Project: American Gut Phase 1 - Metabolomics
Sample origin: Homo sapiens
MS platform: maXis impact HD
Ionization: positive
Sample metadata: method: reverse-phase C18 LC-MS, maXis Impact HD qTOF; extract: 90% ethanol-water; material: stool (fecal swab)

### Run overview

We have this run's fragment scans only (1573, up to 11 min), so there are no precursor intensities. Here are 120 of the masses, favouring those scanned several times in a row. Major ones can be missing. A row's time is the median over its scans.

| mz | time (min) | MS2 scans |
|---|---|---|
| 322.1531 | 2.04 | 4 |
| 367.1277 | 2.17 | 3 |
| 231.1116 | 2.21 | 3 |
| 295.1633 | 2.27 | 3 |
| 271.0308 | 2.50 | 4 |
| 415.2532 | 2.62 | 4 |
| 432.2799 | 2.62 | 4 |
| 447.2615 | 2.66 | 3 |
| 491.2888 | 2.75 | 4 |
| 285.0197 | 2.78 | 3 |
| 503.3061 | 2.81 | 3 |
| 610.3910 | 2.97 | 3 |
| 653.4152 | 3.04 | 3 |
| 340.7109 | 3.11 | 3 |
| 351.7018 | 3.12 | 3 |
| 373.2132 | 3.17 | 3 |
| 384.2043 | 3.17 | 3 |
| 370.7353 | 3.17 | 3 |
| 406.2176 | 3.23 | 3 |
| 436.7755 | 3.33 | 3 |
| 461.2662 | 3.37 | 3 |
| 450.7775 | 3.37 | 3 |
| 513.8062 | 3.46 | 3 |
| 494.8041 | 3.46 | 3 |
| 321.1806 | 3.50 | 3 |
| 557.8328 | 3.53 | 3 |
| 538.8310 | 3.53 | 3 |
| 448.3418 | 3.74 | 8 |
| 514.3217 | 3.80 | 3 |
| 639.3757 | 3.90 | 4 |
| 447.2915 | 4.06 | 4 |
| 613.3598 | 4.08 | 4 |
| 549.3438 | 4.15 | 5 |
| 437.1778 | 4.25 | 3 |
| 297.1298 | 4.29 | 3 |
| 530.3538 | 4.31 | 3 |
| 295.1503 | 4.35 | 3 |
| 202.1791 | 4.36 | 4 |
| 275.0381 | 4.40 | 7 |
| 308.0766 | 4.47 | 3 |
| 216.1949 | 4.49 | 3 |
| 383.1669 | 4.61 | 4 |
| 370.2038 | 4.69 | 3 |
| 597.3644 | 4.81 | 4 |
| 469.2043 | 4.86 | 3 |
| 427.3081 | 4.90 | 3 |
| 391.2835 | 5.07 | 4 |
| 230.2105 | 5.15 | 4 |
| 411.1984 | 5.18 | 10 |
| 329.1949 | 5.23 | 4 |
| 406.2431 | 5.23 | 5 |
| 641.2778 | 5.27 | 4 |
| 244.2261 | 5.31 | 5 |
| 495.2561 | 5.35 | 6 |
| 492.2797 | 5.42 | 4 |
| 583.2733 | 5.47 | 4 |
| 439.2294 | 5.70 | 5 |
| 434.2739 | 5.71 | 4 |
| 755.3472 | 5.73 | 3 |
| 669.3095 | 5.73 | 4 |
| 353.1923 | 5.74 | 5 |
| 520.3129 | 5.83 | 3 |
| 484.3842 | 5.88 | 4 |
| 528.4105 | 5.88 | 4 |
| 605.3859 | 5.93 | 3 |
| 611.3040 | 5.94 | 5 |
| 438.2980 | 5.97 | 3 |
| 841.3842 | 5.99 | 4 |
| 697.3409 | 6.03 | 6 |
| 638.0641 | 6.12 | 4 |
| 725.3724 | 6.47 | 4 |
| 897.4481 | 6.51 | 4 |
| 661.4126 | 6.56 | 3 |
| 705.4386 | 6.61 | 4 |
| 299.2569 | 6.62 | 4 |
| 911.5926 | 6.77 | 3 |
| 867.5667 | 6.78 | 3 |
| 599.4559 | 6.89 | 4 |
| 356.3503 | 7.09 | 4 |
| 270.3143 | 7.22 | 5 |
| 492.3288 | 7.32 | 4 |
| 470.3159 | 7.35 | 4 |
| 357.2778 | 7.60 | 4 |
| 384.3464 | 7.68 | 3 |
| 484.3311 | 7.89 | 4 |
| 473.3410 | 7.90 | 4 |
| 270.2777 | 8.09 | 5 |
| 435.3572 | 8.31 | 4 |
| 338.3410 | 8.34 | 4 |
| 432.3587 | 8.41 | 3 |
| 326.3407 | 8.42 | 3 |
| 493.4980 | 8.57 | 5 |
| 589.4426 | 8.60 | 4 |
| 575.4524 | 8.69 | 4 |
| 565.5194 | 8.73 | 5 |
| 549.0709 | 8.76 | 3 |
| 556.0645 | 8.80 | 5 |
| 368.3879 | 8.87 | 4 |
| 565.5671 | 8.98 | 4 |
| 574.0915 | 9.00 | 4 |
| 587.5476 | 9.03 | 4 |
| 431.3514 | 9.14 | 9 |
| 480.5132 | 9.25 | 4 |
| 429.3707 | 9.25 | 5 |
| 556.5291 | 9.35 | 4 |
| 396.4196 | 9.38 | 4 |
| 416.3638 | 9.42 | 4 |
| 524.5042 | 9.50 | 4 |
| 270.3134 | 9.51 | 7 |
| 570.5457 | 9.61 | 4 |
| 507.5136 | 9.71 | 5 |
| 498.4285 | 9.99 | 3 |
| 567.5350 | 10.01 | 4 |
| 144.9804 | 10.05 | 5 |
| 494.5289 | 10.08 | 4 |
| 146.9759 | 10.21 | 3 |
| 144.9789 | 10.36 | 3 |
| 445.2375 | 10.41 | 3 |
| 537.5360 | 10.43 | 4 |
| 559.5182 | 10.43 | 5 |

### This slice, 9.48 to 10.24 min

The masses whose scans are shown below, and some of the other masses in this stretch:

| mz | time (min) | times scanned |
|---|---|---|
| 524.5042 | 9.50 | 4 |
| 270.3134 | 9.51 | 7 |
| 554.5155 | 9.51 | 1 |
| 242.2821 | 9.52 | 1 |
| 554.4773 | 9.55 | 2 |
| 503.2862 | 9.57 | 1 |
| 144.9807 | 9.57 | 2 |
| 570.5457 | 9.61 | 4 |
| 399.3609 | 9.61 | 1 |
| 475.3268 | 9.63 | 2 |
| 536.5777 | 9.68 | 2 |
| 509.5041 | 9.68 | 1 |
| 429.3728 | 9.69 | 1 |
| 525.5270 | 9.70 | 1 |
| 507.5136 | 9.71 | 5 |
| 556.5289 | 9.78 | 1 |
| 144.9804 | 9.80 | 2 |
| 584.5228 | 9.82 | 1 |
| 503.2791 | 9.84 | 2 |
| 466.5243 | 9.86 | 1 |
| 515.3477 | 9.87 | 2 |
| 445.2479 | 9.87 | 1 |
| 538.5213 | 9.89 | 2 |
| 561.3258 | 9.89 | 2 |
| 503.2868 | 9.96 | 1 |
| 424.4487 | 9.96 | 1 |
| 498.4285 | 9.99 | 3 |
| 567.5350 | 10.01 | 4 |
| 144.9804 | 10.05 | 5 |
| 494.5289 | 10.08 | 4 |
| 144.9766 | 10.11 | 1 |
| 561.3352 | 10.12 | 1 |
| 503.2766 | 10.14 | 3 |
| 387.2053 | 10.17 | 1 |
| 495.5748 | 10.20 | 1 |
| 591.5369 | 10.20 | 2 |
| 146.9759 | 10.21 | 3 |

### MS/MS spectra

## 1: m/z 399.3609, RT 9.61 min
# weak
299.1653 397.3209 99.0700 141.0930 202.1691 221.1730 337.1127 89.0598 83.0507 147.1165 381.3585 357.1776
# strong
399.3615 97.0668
Composition C28H47O+; not identified further. This scan alone may not settle the call.

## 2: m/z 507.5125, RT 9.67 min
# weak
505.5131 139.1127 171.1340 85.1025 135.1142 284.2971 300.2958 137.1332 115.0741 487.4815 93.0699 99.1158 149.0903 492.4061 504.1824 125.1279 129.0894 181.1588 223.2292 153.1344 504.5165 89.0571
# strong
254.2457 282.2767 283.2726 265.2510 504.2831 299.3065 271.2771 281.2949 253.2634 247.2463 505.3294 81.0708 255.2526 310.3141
Composition C34H67O2+; not identified further. This scan alone may not settle the call. Much of the strong signal is not assigned to this ion.

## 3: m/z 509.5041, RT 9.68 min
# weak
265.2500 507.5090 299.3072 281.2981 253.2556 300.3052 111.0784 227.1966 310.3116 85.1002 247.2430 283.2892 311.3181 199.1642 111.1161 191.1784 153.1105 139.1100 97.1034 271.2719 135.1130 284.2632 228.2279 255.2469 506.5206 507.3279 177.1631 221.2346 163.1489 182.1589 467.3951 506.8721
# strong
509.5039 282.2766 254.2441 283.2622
Ion formula probably C32H65N2O2+. This scan alone may not settle the call.

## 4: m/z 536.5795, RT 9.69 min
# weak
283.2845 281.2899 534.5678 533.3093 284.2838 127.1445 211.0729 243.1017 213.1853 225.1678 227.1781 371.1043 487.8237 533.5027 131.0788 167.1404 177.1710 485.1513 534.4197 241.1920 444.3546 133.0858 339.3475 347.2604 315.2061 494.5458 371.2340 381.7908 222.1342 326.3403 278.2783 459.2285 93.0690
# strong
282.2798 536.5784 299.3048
Ion formula probably C36H74NO+. This scan alone may not settle the call.

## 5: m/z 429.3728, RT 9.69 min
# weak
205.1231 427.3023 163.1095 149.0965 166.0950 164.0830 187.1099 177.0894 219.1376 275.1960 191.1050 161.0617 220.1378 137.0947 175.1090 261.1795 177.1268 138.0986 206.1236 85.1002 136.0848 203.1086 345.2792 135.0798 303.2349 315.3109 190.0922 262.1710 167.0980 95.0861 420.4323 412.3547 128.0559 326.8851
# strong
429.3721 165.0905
Composition C29H49O2+; not identified further. This scan alone may not settle the call.
Assigned peaks:
- 149.0965 C10H13O+
- 165.0905 C10H13O2+
- 177.1268 C12H17O+
- 205.1231 C13H17O2+
- 219.1376 C14H19O2+
- 429.3721 C29H49O2+ precursor

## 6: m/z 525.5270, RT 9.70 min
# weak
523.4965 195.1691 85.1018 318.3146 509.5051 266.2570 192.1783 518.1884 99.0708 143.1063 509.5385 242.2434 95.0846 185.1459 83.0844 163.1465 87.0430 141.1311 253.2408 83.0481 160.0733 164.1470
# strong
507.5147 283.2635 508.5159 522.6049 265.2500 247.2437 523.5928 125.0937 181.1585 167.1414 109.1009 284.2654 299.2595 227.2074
Ion formula probably C34H69O3+. This scan alone may not settle the call.

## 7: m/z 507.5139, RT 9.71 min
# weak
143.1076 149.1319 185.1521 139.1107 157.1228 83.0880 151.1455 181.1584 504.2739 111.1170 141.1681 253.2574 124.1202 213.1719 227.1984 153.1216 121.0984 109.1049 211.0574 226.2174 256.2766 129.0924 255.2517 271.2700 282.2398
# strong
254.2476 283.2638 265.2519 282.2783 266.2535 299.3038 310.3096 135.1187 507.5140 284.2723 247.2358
Ion formula probably C34H67O2+. Much of the strong signal is not assigned to this ion.

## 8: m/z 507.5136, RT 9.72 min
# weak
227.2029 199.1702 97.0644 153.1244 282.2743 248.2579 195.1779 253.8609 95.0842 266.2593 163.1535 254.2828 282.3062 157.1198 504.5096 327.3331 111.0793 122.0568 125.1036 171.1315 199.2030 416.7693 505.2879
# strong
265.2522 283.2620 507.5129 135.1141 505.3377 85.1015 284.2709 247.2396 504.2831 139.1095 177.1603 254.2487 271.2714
Ion formula probably C34H67O2+.

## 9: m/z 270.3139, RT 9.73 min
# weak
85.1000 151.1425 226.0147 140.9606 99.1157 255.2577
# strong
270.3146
Composition C18H40N+; not identified further. This scan alone may not settle the call.

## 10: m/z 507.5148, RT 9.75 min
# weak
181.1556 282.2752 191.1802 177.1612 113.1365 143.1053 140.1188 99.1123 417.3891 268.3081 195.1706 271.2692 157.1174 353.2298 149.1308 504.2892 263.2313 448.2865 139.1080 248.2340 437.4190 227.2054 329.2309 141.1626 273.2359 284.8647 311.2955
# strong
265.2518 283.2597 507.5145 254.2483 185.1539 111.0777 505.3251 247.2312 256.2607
Composition C34H67O2+; not identified further. This scan alone may not settle the call. Much of the strong signal is not assigned to this ion.

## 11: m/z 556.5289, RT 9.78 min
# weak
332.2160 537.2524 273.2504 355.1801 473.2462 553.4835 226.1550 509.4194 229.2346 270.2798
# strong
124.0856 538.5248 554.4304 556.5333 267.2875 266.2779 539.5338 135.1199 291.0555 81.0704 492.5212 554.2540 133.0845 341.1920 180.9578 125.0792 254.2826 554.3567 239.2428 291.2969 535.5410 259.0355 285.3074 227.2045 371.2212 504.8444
Ion formula probably C34H70NO4+. Much of the strong signal is not assigned to this ion.

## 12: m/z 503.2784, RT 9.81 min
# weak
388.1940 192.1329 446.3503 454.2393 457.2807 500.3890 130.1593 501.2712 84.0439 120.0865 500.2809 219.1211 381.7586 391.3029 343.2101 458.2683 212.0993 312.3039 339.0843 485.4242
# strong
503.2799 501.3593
Fragments with one fitting formula: 130.1593 C8H20N+, 84.0439 C4H6NO+. Often a marker: 84.0439 (glutamate or glutamine fragment); isomers are possible.

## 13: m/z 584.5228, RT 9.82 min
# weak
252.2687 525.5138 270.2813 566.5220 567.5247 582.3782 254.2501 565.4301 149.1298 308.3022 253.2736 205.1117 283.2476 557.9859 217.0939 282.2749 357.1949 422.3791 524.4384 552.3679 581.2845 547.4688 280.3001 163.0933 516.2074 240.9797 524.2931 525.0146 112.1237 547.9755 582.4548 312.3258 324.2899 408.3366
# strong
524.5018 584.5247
A weak lead: Cer 35:1;O4, C35H69NO5, [M+H]+.
Assigned peaks:
- 252.2687 C17H34N+
- 280.3001 C19H38N+
- 312.3258 C20H42NO+
- 324.2899 C20H38NO2+
- 524.5018 C33H66NO3+
- 584.5247 C35H70NO5+ precursor

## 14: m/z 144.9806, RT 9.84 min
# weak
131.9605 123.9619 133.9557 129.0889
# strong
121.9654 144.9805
Likely inorganic or metal-containing ion.

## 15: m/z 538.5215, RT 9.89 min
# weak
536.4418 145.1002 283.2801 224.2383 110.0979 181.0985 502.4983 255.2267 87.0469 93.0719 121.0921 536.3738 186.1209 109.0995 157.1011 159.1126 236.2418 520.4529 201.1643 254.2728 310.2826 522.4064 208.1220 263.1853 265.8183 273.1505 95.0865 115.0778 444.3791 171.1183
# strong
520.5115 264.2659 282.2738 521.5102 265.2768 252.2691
Composition C34H68NO3+; not identified further. This scan alone may not settle the call.

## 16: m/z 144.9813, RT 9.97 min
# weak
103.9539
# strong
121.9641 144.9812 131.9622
Likely inorganic or metal-containing ion.

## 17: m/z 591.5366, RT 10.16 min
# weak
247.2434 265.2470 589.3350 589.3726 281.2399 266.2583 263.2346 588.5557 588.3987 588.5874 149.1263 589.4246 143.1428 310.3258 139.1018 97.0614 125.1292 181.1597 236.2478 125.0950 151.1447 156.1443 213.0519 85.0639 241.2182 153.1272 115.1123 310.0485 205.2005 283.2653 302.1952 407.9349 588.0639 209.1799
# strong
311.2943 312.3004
Ion formula probably C38H71O4+.

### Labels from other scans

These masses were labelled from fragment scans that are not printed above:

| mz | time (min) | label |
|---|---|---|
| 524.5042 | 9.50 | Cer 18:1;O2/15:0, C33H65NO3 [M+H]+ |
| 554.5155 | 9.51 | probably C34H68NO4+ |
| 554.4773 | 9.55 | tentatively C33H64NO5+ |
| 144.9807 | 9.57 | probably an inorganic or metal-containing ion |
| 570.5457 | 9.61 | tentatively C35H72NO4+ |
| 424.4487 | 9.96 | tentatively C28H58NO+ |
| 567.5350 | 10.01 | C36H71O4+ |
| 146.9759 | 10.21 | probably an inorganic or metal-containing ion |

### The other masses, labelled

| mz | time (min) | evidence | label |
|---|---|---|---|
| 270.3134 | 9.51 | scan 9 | probably C18H40N+ |
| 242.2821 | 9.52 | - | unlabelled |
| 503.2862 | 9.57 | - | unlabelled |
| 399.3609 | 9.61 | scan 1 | probably C28H47O+ |
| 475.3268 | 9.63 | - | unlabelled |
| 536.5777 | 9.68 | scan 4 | tentatively C36H74NO+ |
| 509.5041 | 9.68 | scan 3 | tentatively C32H65N2O2+ |
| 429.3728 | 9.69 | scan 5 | probably C29H49O2+ |
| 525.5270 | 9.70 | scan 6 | tentatively C34H69O3+ |
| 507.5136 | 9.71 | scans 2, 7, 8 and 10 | probably C34H67O2+ (the spectrum may be mixed) |
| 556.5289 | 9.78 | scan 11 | tentatively C34H70NO4+ (the spectrum may be mixed) |
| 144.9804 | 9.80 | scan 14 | probably an inorganic or metal-containing ion |
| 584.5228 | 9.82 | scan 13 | tentatively Cer 35:1;O4, C35H69NO5 [M+H]+ |
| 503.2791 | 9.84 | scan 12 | unlabelled |
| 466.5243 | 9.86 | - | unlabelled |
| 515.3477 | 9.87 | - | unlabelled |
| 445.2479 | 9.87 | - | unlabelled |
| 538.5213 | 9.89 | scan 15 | probably C34H68NO3+ |
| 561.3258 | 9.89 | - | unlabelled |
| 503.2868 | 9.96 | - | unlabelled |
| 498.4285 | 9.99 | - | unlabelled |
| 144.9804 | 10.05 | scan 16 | probably an inorganic or metal-containing ion |
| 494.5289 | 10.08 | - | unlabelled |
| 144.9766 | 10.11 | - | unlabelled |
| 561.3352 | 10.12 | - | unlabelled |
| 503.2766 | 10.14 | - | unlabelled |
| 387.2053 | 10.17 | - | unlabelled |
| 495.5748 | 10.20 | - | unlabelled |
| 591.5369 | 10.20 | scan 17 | tentatively C38H71O4+ |